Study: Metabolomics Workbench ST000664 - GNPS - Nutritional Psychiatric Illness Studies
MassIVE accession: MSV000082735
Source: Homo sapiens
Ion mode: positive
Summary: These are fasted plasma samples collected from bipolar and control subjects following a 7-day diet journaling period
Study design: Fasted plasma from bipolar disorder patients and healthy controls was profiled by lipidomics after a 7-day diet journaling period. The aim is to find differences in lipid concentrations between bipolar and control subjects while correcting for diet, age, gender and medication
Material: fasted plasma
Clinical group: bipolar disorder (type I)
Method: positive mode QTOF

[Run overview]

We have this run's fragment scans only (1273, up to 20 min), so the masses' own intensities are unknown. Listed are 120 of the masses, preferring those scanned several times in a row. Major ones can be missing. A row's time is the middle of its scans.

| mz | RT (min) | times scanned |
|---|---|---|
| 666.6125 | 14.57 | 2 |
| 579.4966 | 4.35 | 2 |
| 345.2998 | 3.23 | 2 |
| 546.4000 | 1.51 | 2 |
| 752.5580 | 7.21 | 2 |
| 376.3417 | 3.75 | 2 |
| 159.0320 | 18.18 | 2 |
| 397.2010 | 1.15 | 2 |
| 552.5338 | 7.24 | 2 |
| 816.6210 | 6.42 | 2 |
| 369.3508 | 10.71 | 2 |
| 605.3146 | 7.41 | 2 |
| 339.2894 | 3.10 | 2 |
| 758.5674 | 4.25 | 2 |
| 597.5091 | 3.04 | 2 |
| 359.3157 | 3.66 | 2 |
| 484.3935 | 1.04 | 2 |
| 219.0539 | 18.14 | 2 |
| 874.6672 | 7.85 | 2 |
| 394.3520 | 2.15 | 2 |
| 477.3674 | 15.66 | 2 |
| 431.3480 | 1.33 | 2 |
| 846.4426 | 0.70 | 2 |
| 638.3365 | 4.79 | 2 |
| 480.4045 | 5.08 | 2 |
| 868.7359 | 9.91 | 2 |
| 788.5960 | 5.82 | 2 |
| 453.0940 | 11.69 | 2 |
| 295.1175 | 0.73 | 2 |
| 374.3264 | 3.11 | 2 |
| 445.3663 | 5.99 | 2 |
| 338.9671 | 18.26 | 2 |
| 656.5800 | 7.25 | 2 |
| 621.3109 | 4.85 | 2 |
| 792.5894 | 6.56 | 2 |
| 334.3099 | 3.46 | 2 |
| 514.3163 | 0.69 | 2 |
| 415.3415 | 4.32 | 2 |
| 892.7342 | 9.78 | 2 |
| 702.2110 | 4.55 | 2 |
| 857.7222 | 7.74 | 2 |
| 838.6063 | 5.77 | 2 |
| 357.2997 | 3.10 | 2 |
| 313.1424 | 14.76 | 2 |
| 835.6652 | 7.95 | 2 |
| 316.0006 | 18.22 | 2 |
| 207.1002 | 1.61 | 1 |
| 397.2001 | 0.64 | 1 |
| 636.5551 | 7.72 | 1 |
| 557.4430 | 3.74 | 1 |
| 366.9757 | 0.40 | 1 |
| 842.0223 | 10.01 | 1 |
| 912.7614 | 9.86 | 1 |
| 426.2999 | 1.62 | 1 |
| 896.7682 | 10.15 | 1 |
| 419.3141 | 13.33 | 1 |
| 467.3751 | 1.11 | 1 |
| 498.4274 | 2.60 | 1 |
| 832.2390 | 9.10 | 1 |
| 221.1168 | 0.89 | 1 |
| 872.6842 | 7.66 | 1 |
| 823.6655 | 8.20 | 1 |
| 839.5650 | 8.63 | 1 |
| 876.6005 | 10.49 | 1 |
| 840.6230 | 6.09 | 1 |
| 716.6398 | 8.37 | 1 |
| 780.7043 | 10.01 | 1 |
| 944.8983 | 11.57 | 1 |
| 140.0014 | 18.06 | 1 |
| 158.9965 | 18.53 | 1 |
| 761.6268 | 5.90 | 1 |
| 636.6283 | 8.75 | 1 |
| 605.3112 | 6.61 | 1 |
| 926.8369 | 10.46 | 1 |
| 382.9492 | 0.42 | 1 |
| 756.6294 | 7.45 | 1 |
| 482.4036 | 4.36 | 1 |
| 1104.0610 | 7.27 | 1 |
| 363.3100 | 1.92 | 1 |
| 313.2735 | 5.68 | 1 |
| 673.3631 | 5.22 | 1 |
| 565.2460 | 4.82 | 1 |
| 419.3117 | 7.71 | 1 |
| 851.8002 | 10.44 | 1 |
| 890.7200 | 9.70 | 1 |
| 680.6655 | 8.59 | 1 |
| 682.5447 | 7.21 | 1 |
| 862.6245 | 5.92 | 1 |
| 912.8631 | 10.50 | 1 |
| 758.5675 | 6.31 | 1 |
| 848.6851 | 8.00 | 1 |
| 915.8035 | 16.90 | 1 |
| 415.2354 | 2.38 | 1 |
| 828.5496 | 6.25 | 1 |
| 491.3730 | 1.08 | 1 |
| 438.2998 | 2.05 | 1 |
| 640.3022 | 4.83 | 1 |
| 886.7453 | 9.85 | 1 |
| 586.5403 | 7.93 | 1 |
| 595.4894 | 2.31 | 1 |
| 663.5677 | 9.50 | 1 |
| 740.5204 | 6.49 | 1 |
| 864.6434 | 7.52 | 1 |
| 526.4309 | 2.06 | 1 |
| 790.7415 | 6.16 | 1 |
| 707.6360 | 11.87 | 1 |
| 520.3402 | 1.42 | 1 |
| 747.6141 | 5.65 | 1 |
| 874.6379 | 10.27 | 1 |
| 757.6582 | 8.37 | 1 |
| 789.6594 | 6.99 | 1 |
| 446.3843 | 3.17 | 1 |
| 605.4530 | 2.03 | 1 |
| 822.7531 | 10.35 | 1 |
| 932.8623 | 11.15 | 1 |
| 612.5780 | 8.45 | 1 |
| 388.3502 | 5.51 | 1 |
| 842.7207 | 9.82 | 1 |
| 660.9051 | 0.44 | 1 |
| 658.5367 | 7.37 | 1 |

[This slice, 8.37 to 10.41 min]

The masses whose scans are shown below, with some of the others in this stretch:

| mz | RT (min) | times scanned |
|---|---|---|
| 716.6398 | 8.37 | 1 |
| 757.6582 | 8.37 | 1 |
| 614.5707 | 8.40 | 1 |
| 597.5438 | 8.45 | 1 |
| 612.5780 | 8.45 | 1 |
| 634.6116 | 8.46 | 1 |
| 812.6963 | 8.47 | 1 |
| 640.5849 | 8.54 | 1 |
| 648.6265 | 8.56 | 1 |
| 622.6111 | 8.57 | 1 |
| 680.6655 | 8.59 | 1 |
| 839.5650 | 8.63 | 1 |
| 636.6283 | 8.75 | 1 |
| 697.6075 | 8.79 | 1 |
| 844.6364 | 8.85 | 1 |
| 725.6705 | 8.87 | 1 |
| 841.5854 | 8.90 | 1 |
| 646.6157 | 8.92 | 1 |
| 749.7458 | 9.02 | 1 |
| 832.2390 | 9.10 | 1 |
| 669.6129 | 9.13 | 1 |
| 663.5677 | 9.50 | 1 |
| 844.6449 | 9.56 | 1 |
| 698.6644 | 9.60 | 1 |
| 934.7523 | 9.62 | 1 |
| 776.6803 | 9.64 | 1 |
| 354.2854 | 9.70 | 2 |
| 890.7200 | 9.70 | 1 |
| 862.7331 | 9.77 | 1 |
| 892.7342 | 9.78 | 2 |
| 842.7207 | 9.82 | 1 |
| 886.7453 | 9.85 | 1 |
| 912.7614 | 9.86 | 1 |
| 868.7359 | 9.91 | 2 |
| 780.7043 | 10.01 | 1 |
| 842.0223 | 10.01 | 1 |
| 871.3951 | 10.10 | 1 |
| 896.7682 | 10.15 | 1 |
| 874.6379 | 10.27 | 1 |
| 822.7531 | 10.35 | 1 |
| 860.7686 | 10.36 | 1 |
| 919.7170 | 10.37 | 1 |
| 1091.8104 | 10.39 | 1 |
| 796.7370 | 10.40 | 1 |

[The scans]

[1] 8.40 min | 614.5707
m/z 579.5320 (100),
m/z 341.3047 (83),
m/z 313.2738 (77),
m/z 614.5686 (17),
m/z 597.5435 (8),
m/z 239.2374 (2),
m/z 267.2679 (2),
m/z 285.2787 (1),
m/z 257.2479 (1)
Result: Peaks explained: 597.5435 C37H73O5+, 579.5320 C37H71O4+, 341.3047 C21H41O3+, 313.2738 C19H37O3+. Lipid: DG 16:0_18:0 (C37H72O5, [M+NH4]+). The spectrum gives chain length, not branching or attachment site.

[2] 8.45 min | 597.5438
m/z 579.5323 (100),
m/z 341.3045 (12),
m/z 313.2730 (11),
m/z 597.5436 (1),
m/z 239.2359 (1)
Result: Elutes with scan 1, and the two masses fit one molecule, C37H72O5, as [M+NH4]+ there and [M+H]+ here. That would make the ion C37H73O5+.

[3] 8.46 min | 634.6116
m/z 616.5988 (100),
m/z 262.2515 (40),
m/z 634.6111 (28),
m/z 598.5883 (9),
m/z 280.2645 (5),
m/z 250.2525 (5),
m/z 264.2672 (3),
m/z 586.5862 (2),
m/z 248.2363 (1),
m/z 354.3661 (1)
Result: Likely formula C41H79NO3 ([M+H]+, ion C41H80NO3+). (p = 0.99)

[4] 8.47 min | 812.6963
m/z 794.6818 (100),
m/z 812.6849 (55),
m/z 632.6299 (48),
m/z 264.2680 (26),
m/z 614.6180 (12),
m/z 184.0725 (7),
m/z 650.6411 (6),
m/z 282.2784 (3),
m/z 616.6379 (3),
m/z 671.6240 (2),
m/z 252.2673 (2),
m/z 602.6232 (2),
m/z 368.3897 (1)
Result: Likely formula C48H93NO8 ([M+H]+, ion C48H94NO8+). (p = 1.00) Likely class: Sphingolipids.

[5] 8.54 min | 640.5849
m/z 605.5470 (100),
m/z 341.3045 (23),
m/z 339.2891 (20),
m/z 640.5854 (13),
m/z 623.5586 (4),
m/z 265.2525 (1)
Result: Lipid: DG 18:0_18:1 (C39H74O5, [M+NH4]+).

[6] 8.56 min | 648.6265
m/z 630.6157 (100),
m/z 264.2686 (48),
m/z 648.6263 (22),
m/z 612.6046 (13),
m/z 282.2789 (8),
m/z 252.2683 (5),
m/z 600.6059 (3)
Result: ceramide; Cer 18:1;O2/24:1; C42H81NO3; [M+H]+.

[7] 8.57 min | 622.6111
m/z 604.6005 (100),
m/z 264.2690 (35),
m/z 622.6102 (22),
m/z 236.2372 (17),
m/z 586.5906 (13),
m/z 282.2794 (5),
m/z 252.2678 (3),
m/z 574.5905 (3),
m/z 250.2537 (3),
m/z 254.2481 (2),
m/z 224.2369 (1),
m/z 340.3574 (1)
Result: Lipid: Cer 40:1;O2 (C40H79NO3, [M+H]+).

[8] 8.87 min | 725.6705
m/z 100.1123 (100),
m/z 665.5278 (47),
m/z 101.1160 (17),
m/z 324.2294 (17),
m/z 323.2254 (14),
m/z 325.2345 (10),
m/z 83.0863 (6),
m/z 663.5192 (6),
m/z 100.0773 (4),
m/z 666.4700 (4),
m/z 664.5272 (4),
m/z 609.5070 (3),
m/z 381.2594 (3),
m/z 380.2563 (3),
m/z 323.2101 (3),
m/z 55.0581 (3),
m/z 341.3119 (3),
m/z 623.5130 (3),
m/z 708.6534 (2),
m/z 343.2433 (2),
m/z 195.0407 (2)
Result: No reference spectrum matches. Formula: undetermined. Small ions: 100.1123 C6H14N+, 83.0863 C6H11+.

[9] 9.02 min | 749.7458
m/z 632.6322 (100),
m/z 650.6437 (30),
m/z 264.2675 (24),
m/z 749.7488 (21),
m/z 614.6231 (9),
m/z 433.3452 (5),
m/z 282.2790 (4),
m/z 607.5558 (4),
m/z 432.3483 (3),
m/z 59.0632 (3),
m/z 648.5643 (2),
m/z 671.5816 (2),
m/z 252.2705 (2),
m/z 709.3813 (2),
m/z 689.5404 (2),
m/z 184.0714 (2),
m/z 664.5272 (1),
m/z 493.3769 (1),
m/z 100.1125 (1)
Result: Peaks explained: 650.6437 C42H84NO3+, 632.6322 C42H82NO2+, 282.2790 C18H36NO+, 264.2675 C18H34N+. [M+NH4]+ of Cer 48:2;O2, C48H93NO3. (p = 0.90)

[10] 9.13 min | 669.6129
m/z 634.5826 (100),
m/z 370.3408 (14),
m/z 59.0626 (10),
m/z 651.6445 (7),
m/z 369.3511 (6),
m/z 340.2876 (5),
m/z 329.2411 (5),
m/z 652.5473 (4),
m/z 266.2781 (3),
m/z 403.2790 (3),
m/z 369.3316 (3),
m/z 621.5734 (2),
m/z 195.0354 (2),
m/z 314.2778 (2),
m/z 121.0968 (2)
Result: Ion formula C43H82NaO3+; adduct and structure open. This ion alone may not settle the call.

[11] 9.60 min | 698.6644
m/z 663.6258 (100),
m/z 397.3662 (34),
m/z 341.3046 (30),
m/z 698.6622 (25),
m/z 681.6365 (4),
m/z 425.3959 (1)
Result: Lipid: DG 18:0_22:0 (C43H84O5, [M+NH4]+). Branching and the place of the chain on the backbone are not determined.

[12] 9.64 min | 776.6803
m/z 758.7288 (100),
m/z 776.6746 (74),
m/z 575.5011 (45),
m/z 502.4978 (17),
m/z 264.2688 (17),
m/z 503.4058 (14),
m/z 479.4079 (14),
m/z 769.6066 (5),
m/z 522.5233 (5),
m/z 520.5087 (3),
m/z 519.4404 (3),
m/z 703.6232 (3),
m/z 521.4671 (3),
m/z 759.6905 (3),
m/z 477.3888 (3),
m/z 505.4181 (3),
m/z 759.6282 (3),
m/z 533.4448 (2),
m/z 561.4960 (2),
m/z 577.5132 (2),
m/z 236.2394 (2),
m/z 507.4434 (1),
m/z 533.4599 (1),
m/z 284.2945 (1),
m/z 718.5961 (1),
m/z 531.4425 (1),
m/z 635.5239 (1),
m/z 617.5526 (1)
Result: Best ion formula, uncertain: C48H90NO6+. A better scan would help confirm this.

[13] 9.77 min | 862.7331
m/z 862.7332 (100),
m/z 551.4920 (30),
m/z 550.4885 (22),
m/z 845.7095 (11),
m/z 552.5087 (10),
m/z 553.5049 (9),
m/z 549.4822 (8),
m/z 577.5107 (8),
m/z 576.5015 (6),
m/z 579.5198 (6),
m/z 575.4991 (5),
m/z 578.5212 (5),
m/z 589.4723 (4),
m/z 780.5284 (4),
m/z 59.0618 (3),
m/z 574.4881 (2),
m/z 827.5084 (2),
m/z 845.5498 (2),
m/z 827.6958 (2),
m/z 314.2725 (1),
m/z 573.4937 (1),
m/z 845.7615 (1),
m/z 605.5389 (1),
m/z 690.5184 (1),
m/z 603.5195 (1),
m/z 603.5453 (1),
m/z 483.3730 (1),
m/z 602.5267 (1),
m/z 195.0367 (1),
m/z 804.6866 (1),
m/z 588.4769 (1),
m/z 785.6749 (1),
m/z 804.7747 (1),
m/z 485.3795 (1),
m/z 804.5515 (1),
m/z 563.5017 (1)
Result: Best ion formula, uncertain: C53H98NO7+. The selected precursor is its M+2 isotope peak. (p = 0.78)

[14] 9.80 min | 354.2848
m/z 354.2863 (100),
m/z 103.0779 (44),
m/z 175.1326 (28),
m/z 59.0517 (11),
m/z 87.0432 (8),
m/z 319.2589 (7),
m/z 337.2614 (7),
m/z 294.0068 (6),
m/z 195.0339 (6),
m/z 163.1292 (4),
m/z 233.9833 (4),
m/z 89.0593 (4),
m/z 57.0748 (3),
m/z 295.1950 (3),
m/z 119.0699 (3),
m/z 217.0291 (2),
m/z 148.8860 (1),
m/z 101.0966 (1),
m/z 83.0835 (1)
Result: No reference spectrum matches. Formula: undetermined. Small ions: 119.0699 C5H11O3+, 89.0593 C4H9O2+, 87.0432 C4H7O2+.

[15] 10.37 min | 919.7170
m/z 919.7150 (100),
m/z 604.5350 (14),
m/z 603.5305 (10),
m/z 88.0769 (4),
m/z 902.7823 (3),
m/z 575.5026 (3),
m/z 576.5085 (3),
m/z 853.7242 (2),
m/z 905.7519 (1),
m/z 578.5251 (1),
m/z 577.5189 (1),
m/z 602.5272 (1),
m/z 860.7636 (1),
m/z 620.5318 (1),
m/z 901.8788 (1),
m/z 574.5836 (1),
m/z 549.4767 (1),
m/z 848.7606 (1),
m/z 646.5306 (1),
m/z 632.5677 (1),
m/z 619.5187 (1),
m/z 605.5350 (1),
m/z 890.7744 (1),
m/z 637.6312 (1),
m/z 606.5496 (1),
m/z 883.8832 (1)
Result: Best ion formula, uncertain: C57H100KO6+.

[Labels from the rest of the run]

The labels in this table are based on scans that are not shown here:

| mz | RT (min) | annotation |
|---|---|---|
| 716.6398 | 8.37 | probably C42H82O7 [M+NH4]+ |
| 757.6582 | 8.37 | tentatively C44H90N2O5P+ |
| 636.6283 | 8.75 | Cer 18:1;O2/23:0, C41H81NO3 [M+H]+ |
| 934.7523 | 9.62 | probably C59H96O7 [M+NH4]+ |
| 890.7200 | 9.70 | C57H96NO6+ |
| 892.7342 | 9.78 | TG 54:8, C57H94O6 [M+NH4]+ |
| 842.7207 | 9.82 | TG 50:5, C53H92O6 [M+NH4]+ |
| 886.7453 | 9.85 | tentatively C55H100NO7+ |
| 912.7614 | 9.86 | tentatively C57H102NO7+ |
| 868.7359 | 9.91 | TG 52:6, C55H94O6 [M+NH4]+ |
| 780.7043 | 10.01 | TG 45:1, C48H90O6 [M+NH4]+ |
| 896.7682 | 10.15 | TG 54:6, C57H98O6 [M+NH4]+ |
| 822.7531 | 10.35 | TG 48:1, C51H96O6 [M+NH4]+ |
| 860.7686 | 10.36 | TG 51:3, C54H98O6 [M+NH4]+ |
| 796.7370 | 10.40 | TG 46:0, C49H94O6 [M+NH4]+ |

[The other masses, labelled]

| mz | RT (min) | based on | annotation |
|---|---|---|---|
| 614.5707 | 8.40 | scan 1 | DG 16:0_18:0, C37H72O5 [M+NH4]+ |
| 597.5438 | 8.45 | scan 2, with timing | probably [M+H]+ of the molecule that gives 614.5707 (DG 16:0_18:0) |
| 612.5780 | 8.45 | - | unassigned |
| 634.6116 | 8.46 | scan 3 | probably C41H79NO3 [M+H]+ |
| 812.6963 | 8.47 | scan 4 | probably C48H93NO8 [M+H]+ |
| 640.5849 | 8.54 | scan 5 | DG 18:0_18:1, C39H74O5 [M+NH4]+ |
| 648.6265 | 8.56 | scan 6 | Cer 18:1;O2/24:1, C42H81NO3 [M+H]+ |
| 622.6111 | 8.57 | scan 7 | Cer 40:1;O2, C40H79NO3 [M+H]+ |
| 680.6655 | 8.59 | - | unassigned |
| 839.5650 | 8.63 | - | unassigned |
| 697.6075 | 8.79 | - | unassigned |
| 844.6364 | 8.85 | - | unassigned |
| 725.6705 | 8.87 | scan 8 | unassigned |
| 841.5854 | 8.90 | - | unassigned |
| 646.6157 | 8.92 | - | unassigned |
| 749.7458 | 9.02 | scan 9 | Cer 48:2;O2, C48H93NO3 [M+NH4]+ |
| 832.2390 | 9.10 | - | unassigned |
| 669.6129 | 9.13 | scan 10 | probably C43H82NaO3+ |
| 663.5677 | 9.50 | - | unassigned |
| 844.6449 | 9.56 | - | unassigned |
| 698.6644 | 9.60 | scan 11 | DG 18:0_22:0, C43H84O5 [M+NH4]+ |
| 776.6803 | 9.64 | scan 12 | tentatively C48H90NO6+ |
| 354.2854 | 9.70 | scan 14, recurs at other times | unassigned (perhaps background, or a peak's tail) |
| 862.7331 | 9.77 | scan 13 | perhaps an isotope peak of C53H98NO7+ |
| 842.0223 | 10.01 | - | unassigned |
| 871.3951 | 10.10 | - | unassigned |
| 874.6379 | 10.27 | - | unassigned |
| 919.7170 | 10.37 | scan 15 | tentatively C57H100KO6+ |
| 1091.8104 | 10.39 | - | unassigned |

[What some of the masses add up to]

- At 8.40 min, 2 masses probably come from one molecule, DG 16:0_18:0 (C37H72O5): 614.5707 [M+NH4]+ and 597.5438 [M+H]+.